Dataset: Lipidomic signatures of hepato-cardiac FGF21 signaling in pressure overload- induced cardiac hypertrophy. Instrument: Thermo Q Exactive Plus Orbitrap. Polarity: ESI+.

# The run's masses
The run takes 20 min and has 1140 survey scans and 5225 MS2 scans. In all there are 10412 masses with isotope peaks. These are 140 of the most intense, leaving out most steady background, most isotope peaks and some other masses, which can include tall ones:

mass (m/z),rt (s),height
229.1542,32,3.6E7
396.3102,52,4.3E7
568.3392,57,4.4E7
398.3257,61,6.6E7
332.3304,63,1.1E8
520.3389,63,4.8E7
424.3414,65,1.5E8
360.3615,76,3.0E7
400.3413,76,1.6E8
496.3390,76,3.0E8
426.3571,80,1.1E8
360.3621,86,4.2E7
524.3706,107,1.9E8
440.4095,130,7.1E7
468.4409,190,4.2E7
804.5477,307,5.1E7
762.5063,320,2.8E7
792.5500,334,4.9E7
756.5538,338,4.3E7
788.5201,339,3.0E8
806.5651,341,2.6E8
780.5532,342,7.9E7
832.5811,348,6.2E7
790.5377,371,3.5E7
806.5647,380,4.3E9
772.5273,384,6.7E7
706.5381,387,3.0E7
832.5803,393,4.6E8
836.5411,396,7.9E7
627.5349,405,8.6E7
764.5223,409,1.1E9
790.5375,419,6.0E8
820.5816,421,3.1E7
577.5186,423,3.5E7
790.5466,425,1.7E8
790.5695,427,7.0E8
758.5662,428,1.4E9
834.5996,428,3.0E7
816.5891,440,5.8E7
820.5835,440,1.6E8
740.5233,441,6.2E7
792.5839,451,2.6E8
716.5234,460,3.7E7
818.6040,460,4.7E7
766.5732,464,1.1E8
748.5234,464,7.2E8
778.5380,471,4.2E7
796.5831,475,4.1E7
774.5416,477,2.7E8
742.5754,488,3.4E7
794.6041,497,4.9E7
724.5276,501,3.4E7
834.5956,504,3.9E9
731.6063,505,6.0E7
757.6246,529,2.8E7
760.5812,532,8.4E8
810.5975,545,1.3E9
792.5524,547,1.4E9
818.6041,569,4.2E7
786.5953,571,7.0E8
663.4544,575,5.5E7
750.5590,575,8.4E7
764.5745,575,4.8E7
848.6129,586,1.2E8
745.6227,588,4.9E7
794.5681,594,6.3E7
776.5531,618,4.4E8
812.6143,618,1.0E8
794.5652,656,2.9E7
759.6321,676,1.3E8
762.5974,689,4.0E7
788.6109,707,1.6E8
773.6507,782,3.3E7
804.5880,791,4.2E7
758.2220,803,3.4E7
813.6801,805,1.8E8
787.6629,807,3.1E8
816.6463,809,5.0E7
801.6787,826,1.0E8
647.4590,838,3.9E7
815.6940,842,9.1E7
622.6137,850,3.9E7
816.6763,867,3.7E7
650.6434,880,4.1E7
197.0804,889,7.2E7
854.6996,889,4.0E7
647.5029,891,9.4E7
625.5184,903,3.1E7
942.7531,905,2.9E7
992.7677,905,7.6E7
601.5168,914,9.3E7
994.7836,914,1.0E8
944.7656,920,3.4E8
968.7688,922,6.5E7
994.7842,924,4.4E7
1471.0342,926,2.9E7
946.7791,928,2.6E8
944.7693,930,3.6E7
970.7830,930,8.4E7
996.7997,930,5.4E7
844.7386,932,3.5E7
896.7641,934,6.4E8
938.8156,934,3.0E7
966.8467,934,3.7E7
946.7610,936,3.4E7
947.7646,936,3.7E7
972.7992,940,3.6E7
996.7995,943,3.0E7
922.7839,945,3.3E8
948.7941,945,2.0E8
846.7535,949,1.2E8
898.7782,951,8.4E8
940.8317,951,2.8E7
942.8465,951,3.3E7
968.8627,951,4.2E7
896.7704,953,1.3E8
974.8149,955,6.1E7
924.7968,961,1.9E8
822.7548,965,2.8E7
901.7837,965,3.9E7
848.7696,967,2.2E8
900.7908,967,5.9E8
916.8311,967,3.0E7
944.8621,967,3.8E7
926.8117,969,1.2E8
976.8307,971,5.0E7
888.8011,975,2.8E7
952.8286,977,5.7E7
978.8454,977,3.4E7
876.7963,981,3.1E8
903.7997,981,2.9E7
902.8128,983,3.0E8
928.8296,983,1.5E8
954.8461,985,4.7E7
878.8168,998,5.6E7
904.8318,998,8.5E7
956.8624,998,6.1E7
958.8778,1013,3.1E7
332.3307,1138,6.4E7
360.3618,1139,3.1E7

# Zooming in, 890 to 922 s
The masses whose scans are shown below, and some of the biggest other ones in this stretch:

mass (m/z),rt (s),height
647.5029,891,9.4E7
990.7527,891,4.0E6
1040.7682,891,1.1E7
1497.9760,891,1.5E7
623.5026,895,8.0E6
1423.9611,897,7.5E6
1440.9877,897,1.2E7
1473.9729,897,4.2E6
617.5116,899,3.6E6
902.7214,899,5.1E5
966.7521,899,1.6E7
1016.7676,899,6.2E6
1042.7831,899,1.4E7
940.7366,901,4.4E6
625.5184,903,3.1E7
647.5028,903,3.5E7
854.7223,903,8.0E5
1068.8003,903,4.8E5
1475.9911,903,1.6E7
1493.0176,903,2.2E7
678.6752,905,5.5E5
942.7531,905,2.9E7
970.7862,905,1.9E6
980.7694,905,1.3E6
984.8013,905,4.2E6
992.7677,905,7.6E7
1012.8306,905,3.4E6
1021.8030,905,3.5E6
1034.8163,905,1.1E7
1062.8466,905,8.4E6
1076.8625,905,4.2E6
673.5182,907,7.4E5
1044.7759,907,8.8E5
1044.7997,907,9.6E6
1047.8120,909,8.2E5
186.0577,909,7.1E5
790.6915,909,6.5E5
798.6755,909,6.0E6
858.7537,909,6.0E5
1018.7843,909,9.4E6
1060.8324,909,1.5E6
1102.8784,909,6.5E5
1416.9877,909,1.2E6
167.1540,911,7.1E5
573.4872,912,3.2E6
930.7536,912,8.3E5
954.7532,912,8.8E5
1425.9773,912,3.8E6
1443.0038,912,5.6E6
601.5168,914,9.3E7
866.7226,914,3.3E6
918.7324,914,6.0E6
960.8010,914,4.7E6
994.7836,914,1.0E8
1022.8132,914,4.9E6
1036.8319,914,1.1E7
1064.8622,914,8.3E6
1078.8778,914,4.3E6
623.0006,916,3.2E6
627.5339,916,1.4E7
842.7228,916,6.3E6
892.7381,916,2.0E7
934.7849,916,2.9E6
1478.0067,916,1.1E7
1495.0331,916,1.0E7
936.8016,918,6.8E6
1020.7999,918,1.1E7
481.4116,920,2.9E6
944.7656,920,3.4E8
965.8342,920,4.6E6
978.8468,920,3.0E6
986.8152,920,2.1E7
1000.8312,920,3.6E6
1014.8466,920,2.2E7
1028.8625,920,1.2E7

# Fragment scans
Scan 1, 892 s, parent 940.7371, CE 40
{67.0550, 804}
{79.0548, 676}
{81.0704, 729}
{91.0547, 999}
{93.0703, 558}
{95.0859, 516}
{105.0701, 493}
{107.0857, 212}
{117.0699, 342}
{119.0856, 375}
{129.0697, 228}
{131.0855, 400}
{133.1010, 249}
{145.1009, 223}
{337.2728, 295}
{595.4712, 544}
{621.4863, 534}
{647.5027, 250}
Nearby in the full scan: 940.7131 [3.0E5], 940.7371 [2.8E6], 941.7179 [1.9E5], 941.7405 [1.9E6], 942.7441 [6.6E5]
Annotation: Lipid: TG 58:12 (C61H94O6, [M+NH4]+).
Peak formulas, by exact mass:
67.0550 C5H7+
79.0548 C6H7+
81.0704 C6H9+
91.0547 C7H7+
93.0703 C7H9+
95.0859 C7H11+
105.0701 C8H9+
107.0857 C8H11+
117.0699 C9H9+
119.0856 C9H11+
129.0697 C10H9+
131.0855 C10H11+
133.1010 C10H13+
145.1009 C11H13+
337.2728 C21H37O3+
595.4712 C39H63O4+
621.4863 C41H65O4+
647.5027 C43H67O4+

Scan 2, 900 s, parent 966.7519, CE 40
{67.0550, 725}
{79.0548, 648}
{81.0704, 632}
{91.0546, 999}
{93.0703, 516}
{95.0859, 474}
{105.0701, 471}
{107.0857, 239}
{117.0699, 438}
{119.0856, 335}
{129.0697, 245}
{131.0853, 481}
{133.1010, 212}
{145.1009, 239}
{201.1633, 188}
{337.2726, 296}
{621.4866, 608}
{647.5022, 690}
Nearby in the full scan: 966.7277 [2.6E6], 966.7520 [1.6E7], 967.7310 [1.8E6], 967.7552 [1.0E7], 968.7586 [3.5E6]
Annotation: triacylglycerol; TG 60:13; C63H96O6; [M+NH4]+.
Peak formulas, by exact mass:
67.0550 C5H7+
79.0548 C6H7+
81.0704 C6H9+
91.0546 C7H7+
93.0703 C7H9+
95.0859 C7H11+
105.0701 C8H9+
107.0857 C8H11+
117.0699 C9H9+
119.0856 C9H11+
129.0697 C10H9+
131.0853 C10H11+
133.1010 C10H13+
145.1009 C11H13+
201.1633 C15H21+
621.4866 C41H65O4+
647.5022 C43H67O4+

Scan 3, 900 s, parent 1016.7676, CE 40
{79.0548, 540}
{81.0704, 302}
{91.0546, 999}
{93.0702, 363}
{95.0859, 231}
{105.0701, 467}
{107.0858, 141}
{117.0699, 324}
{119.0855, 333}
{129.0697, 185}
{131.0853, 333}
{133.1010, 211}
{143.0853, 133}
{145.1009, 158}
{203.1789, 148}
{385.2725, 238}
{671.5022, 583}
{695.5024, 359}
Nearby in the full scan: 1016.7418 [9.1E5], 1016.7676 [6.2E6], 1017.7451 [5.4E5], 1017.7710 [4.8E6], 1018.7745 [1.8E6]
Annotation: Ion C67H102NO6+, likely [M+NH4]+ of C67H98O6; structure open. Class: Glycerolipids.
Peak formulas, by exact mass:
79.0548 C6H7+
81.0704 C6H9+
91.0546 C7H7+
93.0702 C7H9+
95.0859 C7H11+
105.0701 C8H9+
107.0858 C8H11+
117.0699 C9H9+
119.0855 C9H11+
129.0697 C10H9+
131.0853 C10H11+
133.1010 C10H13+
143.0853 C11H11+
145.1009 C11H13+
203.1789 C15H23+
671.5022 C45H67O4+
695.5024 C47H67O4+

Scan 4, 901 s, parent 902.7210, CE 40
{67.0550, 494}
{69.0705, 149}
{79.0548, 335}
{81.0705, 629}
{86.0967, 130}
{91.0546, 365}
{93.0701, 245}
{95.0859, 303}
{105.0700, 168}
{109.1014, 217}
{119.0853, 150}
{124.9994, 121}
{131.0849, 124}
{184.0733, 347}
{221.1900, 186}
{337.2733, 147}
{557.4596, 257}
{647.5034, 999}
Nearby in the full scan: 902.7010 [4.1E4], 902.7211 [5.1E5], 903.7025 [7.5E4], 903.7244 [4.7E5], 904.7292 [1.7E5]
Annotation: Level 4: C58H96NO6+.
Peak formulas, by exact mass:
67.0550 C5H7+
69.0705 C5H9+
79.0548 C6H7+
81.0705 C6H9+
86.0967 C5H12N+
91.0546 C7H7+
93.0701 C7H9+
95.0859 C7H11+
105.0700 C8H9+
109.1014 C8H13+
119.0853 C9H11+
131.0849 C10H11+
221.1900 C15H25O+
337.2733 C21H37O3+
557.4596 C36H61O4+
647.5034 C43H67O4+

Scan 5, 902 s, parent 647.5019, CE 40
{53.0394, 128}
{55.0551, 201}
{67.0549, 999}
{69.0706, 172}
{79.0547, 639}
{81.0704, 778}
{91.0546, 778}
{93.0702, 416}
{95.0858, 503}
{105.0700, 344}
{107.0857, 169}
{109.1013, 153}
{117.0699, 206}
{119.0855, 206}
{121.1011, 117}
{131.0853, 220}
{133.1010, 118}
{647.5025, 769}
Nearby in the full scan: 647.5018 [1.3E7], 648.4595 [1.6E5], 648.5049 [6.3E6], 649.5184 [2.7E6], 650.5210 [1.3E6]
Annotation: Ion formula C41H68NaO4+; adduct and structure open. Another ion of the same compound would help confirm this.
Peak formulas, by exact mass:
53.0394 C4H5+
55.0551 C4H7+
67.0549 C5H7+
69.0706 C5H9+
79.0547 C6H7+
81.0704 C6H9+
91.0546 C7H7+
93.0702 C7H9+
95.0858 C7H11+
105.0700 C8H9+
107.0857 C8H11+
109.1013 C8H13+
117.0699 C9H9+
119.0855 C9H11+
121.1011 C9H13+
131.0853 C10H11+
133.1010 C10H13+
647.5025 C41H68NaO4+ (precursor)

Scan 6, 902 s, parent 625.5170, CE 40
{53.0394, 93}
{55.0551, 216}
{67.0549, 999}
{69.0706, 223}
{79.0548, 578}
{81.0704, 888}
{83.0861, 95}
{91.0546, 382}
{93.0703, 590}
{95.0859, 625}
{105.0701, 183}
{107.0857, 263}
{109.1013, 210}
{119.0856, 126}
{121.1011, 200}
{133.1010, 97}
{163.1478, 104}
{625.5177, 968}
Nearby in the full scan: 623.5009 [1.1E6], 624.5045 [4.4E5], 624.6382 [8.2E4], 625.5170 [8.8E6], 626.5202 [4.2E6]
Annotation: Ion formula C41H69O4+; adduct and structure open. Class: Glycerolipids.
Peak formulas, by exact mass:
53.0394 C4H5+
55.0551 C4H7+
67.0549 C5H7+
69.0706 C5H9+
79.0548 C6H7+
81.0704 C6H9+
83.0861 C6H11+
91.0546 C7H7+
93.0703 C7H9+
95.0859 C7H11+
105.0701 C8H9+
107.0857 C8H11+
109.1013 C8H13+
119.0856 C9H11+
121.1011 C9H13+
133.1010 C10H13+
163.1478 C12H19+
625.5177 C41H69O4+ (precursor)

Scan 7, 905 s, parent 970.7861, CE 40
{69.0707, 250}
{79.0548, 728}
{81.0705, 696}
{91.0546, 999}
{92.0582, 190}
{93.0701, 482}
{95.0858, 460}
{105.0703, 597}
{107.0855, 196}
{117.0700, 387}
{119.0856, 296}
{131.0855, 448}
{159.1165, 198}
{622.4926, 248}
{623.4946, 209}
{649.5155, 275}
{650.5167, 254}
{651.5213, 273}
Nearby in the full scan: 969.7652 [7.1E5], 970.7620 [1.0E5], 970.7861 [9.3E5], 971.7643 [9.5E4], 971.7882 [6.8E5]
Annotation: Ion formula C63H104NO6+; adduct and structure open. Class: Glycerolipids.
Peak formulas, by exact mass:
69.0707 C5H9+
79.0548 C6H7+
81.0705 C6H9+
91.0546 C7H7+
93.0701 C7H9+
95.0858 C7H11+
105.0703 C8H9+
107.0855 C8H11+
117.0700 C9H9+
119.0856 C9H11+
131.0855 C10H11+
159.1165 C12H15+
623.4946 C40H65NO4+•
650.5167 C42H68NO4+
651.5213 C42H69NO4+•

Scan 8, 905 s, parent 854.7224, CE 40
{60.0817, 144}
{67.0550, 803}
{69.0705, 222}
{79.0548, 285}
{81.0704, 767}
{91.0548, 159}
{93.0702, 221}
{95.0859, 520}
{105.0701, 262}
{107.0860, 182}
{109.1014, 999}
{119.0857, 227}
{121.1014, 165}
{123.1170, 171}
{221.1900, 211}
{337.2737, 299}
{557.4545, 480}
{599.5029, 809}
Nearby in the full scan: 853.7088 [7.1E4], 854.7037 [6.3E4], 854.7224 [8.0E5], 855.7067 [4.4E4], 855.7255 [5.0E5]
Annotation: Ion formula C54H96NO6+; adduct and structure open. Class: Glycerolipids.
Peak formulas, by exact mass:
67.0550 C5H7+
69.0705 C5H9+
79.0548 C6H7+
81.0704 C6H9+
91.0548 C7H7+
93.0702 C7H9+
95.0859 C7H11+
105.0701 C8H9+
107.0860 C8H11+
109.1014 C8H13+
119.0857 C9H11+
121.1014 C9H13+
123.1170 C9H15+
221.1900 C15H25O+
337.2737 C21H37O3+
599.5029 C39H67O4+

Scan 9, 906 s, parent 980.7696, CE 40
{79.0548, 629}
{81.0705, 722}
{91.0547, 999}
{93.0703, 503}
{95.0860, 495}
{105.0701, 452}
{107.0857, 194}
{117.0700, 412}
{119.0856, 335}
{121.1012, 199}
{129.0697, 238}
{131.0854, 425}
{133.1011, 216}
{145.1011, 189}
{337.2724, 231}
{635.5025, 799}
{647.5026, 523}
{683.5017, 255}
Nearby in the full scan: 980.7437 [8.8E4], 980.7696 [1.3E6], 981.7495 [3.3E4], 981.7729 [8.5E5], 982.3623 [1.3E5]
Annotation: Ion formula C64H102NO6+; adduct and structure open. Class: Glycerolipids.
Peak formulas, by exact mass:
79.0548 C6H7+
81.0705 C6H9+
91.0547 C7H7+
93.0703 C7H9+
95.0860 C7H11+
105.0701 C8H9+
107.0857 C8H11+
117.0700 C9H9+
119.0856 C9H11+
121.1012 C9H13+
129.0697 C10H9+
131.0854 C10H11+
133.1011 C10H13+
145.1011 C11H13+
635.5025 C42H67O4+
647.5026 C43H67O4+
683.5017 C46H67O4+

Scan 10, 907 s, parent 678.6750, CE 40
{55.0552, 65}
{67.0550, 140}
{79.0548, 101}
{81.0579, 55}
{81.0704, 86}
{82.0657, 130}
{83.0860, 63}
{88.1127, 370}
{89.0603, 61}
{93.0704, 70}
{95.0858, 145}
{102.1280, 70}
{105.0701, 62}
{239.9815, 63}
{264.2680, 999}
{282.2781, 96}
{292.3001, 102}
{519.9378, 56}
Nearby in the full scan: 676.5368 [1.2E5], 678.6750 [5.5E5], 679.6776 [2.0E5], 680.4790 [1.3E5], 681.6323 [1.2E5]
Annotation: Fragments are those of a ceramide. Mass fits Cer 18:1;O2/26:0, C44H87NO3, as [M+H]+. Double-bond positions are not determined.
Peak formulas, by exact mass:
55.0552 C4H7+
67.0550 C5H7+
79.0548 C6H7+
81.0704 C6H9+
82.0657 C5H8N+
83.0860 C6H11+
88.1127 C5H14N+
93.0704 C7H9+
95.0858 C7H11+
102.1280 C6H16N+
105.0701 C8H9+
264.2680 C18H34N+
292.3001 C20H38N+

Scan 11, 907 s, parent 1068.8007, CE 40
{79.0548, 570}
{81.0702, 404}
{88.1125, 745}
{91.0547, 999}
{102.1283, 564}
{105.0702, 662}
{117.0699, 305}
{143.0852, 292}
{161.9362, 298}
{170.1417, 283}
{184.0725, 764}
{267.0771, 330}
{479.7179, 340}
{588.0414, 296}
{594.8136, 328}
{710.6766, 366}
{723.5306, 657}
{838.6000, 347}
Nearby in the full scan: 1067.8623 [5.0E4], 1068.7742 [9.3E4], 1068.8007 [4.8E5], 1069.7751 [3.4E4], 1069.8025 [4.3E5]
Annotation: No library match. Formula: undetermined. By mass alone: 143.0852 C11H11+, 117.0699 C9H9+, 105.0702 C8H9+, 102.1283 C6H16N+, 91.0547 C7H7+, 88.1125 C5H14N+, 81.0702 C6H9+, 79.0548 C6H7+. Often a marker: 91.0547 (benzyl or tropylium); isomers are possible.

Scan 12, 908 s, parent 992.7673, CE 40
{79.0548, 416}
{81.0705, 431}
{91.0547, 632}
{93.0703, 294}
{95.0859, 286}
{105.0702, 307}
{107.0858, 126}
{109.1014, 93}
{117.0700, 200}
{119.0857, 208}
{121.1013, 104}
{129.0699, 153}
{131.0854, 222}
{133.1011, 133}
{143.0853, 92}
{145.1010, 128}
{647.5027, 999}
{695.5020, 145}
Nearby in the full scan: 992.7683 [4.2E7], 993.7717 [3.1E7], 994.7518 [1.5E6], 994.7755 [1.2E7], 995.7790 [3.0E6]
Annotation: triacylglycerol; TG 62:14; C65H98O6; [M+NH4]+.
Peak formulas, by exact mass:
79.0548 C6H7+
81.0705 C6H9+
91.0547 C7H7+
93.0703 C7H9+
95.0859 C7H11+
105.0702 C8H9+
107.0858 C8H11+
109.1014 C8H13+
117.0700 C9H9+
119.0857 C9H11+
121.1013 C9H13+
129.0699 C10H9+
131.0854 C10H11+
133.1011 C10H13+
143.0853 C11H11+
145.1010 C11H13+
647.5027 C43H67O4+
695.5020 C47H67O4+

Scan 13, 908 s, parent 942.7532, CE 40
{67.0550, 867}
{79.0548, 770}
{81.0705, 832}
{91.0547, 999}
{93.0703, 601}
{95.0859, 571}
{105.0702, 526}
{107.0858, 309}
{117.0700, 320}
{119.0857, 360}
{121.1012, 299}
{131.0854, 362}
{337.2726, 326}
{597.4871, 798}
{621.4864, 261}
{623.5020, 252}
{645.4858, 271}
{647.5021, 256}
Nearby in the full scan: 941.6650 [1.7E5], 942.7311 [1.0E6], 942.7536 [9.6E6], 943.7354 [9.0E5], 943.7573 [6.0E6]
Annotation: triacylglycerol; TG 58:11; C61H96O6; [M+NH4]+.
Peak formulas, by exact mass:
67.0550 C5H7+
79.0548 C6H7+
81.0705 C6H9+
91.0547 C7H7+
93.0703 C7H9+
95.0859 C7H11+
105.0702 C8H9+
107.0858 C8H11+
117.0700 C9H9+
119.0857 C9H11+
121.1012 C9H13+
131.0854 C10H11+
597.4871 C39H65O4+
621.4864 C41H65O4+
623.5020 C41H67O4+
647.5021 C43H67O4+

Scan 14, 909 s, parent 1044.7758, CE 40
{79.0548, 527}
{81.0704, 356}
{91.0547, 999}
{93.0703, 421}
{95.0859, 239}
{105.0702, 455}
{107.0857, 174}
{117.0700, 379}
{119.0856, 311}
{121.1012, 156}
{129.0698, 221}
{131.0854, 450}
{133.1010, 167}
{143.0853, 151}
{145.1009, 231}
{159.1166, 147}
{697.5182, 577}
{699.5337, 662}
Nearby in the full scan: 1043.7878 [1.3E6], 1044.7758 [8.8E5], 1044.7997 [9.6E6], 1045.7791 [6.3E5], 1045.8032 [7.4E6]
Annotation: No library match. Formula: undetermined. By mass alone: 159.1166 C12H15+, 145.1009 C11H13+, 143.0853 C11H11+, 133.1010 C10H13+, 131.0854 C10H11+, 129.0698 C10H9+, 121.1012 C9H13+, 119.0856 C9H11+, 117.0700 C9H9+, 107.0857 C8H11+, 105.0702 C8H9+, 95.0859 C7H11+, 93.0703 C7H9+, 91.0547 C7H7+, 81.0704 C6H9+, 79.0548 C6H7+. Often a marker: 91.0547 (benzyl or tropylium); isomers are possible. The spectrum may be mixed.

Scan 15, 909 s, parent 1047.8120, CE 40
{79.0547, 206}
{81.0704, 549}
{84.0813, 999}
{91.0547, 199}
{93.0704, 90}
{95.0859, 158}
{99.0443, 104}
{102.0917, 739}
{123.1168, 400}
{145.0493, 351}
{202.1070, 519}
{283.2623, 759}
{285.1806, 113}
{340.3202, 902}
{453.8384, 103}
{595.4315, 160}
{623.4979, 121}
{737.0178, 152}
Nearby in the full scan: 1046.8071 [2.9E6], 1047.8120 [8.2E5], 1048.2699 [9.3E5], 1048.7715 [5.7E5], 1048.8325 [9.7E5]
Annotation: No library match. Formula: undetermined. By mass alone: 123.1168 C9H15+, 95.0859 C7H11+, 93.0704 C7H9+, 91.0547 C7H7+, 84.0813 C5H10N+, 81.0704 C6H9+, 79.0547 C6H7+. Often a marker: 91.0547 (benzyl or tropylium), 84.0813 (lysine or pipecolate immonium); isomers are possible. The spectrum may be mixed.

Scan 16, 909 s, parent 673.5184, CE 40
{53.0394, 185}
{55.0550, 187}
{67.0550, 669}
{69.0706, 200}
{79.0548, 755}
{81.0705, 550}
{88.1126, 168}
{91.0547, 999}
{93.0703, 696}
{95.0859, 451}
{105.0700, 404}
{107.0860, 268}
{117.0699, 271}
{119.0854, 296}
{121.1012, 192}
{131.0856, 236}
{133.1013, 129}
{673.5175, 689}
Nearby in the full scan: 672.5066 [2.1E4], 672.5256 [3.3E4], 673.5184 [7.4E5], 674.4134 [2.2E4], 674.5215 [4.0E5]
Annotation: Tentative composition C45H69O4+.
Peak formulas, by exact mass:
53.0394 C4H5+
55.0550 C4H7+
67.0550 C5H7+
69.0706 C5H9+
79.0548 C6H7+
81.0705 C6H9+
91.0547 C7H7+
93.0703 C7H9+
95.0859 C7H11+
105.0700 C8H9+
107.0860 C8H11+
117.0699 C9H9+
119.0854 C9H11+
121.1012 C9H13+
131.0856 C10H11+
133.1013 C10H13+
673.5175 C45H69O4+ (precursor)

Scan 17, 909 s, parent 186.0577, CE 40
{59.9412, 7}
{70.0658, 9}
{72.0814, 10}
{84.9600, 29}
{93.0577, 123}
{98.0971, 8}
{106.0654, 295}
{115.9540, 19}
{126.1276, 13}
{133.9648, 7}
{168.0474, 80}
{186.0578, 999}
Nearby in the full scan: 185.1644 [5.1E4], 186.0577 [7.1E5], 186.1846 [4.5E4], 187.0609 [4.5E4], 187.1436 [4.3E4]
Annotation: Tentative composition C8H12NO2S+. This spectrum alone may not be enough to confirm it.
Peak formulas, by exact mass:
93.0577 C6H7N+•
106.0654 C7H8N+ (CH4O2S lost)
168.0474 C8H10NOS+ (H2O lost)
186.0578 C8H12NO2S+ (precursor)

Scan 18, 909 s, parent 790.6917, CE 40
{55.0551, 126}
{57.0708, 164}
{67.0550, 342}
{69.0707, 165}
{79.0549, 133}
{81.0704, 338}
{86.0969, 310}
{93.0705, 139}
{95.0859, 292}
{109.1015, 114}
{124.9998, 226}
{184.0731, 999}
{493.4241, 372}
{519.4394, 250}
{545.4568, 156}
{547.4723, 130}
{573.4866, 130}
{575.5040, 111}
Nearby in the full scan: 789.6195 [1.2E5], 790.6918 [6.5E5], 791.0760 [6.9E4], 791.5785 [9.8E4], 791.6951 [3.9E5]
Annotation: The ion is best explained as C49H92NO6+.
Peak formulas, by exact mass:
55.0551 C4H7+
57.0708 C4H9+
67.0550 C5H7+
69.0707 C5H9+
79.0549 C6H7+
81.0704 C6H9+
86.0969 C5H12N+
93.0705 C7H9+
95.0859 C7H11+
109.1015 C8H13+
493.4241 C31H57O4+
519.4394 C33H59O4+
545.4568 C35H61O4+
547.4723 C35H63O4+
573.4866 C37H65O4+
575.5040 C37H67O4+

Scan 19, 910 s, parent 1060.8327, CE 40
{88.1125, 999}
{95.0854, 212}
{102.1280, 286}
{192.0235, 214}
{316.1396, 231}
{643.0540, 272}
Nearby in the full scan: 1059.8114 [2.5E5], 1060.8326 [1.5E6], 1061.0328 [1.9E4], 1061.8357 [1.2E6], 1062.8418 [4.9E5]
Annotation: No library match. Formula: undetermined. By mass alone: 102.1280 C6H16N+, 95.0854 C7H11+, 88.1125 C5H14N+.

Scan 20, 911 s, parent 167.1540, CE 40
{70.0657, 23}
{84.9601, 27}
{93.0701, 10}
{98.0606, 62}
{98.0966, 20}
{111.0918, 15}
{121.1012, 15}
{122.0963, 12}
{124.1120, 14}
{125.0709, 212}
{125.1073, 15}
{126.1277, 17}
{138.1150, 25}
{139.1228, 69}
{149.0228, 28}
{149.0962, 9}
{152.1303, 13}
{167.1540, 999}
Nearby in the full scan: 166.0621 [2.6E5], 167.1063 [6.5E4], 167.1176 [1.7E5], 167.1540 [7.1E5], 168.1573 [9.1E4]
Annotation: Tentative composition C10H19N2+.

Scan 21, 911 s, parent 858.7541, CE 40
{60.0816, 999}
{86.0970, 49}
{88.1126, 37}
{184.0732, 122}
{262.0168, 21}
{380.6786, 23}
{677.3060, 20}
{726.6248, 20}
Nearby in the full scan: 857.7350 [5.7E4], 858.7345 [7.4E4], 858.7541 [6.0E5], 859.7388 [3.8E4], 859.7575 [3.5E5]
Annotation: Tentative composition C54H100NO6+. This spectrum alone may not be enough to confirm it.

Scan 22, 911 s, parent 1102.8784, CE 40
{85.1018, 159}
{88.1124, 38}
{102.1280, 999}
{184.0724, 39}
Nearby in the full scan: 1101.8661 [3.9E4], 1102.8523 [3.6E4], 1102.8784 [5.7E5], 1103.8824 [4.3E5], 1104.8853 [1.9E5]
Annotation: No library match. Formula: undetermined. By mass alone: 102.1280 C6H16N+, 85.1018 C6H13+.

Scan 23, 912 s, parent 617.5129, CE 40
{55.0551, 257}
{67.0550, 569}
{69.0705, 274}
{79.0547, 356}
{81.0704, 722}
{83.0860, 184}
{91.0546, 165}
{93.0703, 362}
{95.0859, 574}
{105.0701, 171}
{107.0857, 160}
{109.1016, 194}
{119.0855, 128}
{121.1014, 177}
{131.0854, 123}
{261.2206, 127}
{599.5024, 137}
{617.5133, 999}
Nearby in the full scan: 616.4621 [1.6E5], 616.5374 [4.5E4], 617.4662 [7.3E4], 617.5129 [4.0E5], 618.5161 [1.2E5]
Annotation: Tentative composition C39H69O5+.
Peak formulas, by exact mass:
55.0551 C4H7+
67.0550 C5H7+
69.0705 C5H9+
79.0547 C6H7+
81.0704 C6H9+
83.0860 C6H11+
91.0546 C7H7+
93.0703 C7H9+
95.0859 C7H11+
105.0701 C8H9+
107.0857 C8H11+
109.1016 C8H13+
119.0855 C9H11+
121.1014 C9H13+
131.0854 C10H11+
261.2206 C18H29O+
599.5024 C39H67O4+ (H2O lost)
617.5133 C39H69O5+ (precursor)

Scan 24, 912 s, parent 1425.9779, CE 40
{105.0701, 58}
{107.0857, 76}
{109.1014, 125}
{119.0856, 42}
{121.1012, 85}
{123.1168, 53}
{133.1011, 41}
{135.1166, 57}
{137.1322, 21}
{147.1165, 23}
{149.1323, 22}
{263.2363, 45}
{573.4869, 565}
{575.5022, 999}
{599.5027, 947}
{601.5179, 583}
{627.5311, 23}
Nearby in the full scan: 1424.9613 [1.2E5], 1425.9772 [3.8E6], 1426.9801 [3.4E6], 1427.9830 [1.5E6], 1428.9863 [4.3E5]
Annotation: Ion formula C79H143O17P2+; adduct and structure open. Some main peaks are unassigned, so the spectrum may be mixed.

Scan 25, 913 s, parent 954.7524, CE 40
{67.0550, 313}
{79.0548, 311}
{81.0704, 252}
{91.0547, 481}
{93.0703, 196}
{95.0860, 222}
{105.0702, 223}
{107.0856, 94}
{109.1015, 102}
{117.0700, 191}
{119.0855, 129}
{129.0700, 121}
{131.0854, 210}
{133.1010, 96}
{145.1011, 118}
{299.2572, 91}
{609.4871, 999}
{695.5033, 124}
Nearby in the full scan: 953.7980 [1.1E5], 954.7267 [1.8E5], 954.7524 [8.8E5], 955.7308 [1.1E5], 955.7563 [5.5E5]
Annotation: Lipid: TG 59:12 (C62H96O6, [M+NH4]+).
Peak formulas, by exact mass:
67.0550 C5H7+
79.0548 C6H7+
81.0704 C6H9+
91.0547 C7H7+
93.0703 C7H9+
95.0860 C7H11+
105.0702 C8H9+
107.0856 C8H11+
109.1015 C8H13+
117.0700 C9H9+
119.0855 C9H11+
129.0700 C10H9+
131.0854 C10H11+
133.1010 C10H13+
145.1011 C11H13+
299.2572 C18H35O3+
609.4871 C40H65O4+
695.5033 C47H67O4+

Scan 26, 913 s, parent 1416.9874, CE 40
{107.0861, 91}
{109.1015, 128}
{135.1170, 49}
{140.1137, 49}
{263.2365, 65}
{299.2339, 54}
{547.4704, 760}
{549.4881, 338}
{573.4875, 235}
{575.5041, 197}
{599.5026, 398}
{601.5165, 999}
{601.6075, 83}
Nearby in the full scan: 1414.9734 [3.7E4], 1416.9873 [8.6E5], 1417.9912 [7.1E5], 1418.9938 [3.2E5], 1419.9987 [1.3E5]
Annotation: Tentative composition C77H144NO17P2+. Some main peaks are unassigned, so the spectrum may be mixed.

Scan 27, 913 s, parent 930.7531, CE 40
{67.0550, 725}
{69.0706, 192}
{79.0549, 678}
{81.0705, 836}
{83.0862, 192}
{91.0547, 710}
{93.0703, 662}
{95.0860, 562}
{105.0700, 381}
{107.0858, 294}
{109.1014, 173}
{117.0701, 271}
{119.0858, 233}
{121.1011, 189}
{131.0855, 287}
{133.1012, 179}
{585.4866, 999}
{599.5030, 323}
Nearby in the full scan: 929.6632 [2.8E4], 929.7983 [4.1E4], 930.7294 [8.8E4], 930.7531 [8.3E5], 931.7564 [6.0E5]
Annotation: Ion formula C60H100NO6+; adduct and structure open. Class: Glycerolipids.
Peak formulas, by exact mass:
67.0550 C5H7+
69.0706 C5H9+
79.0549 C6H7+
81.0705 C6H9+
83.0862 C6H11+
91.0547 C7H7+
93.0703 C7H9+
95.0860 C7H11+
105.0700 C8H9+
107.0858 C8H11+
109.1014 C8H13+
117.0701 C9H9+
119.0858 C9H11+
121.1011 C9H13+
131.0855 C10H11+
133.1012 C10H13+
585.4866 C38H65O4+
599.5030 C39H67O4+

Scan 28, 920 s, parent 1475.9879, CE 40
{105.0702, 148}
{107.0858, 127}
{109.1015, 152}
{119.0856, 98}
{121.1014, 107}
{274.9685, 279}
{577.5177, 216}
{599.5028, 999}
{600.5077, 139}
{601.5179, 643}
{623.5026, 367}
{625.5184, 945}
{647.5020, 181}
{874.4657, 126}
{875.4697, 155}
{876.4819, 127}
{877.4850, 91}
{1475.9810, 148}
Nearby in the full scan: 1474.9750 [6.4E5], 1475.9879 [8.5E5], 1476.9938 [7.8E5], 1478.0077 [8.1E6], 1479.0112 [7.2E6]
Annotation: Tentative composition C81H146NaO17P2+. A better scan would help confirm this. Some main peaks are unassigned, so the spectrum may be mixed.

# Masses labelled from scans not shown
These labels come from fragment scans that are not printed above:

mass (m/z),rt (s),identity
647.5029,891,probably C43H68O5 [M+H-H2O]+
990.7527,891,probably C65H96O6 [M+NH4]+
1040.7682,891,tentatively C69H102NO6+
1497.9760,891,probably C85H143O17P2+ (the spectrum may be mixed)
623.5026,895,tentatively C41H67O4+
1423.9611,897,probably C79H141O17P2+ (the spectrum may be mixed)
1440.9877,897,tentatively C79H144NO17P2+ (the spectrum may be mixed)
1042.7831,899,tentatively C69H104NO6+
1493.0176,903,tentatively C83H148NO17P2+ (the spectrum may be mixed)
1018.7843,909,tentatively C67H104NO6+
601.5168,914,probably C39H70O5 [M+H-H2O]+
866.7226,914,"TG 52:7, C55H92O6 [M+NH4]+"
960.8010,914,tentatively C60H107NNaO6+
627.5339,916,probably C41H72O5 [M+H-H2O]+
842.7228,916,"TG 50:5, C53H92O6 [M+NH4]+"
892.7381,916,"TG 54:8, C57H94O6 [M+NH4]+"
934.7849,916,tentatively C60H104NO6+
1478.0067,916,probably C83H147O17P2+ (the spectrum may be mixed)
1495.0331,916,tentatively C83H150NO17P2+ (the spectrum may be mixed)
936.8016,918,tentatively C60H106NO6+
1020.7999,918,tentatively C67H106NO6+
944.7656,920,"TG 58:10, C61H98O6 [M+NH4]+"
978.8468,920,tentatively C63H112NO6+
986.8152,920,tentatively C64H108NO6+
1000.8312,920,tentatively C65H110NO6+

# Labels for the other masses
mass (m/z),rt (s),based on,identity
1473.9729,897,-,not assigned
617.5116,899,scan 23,tentatively C39H69O5+
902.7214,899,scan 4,C58H96NO6+
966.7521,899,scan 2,"TG 60:13, C63H96O6 [M+NH4]+"
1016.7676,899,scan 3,probably C67H98O6 [M+NH4]+
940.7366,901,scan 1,"TG 58:12, C61H94O6 [M+NH4]+"
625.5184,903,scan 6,C41H69O4+
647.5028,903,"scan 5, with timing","C41H68NaO4+, probably an in-source fragment of the molecule that gives 942.7531 (TG 58:11)"
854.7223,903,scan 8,C54H96NO6+
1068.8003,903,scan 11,not assigned
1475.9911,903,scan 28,tentatively C81H146NaO17P2+ (the spectrum may be mixed)
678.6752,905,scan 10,"Cer 18:1;O2/26:0, C44H87NO3 [M+H]+"
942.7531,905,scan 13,"TG 58:11, C61H96O6 [M+NH4]+"
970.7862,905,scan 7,C63H104NO6+
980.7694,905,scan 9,C64H102NO6+
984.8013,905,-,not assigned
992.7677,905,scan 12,"TG 62:14, C65H98O6 [M+NH4]+"
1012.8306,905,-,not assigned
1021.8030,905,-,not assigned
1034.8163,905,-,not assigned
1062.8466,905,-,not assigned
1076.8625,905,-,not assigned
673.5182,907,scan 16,tentatively C45H69O4+
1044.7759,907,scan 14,not assigned
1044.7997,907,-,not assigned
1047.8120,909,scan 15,not assigned
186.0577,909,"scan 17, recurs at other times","tentatively C8H12NO2S+ (perhaps background, or a peak's tail)"
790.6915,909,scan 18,C49H92NO6+
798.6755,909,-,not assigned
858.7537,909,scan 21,tentatively C54H100NO6+
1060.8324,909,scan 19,not assigned
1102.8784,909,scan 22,not assigned
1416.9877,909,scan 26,tentatively C77H144NO17P2+ (the spectrum may be mixed)
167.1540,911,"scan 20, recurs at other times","tentatively C10H19N2+ (perhaps background, or a peak's tail)"
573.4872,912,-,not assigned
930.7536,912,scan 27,C60H100NO6+
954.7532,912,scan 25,"TG 59:12, C62H96O6 [M+NH4]+"
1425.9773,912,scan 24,probably C79H143O17P2+ (the spectrum may be mixed)
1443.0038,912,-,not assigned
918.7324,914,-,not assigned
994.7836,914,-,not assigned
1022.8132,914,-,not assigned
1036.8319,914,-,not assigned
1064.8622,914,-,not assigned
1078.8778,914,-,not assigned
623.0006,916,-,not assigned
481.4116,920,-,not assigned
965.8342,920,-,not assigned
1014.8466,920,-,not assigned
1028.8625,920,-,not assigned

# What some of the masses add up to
- At 905 s, 2 masses probably come from one molecule, TG 58:11 (C61H96O6): 942.7531 [M+NH4]+ and 647.5028 fragment.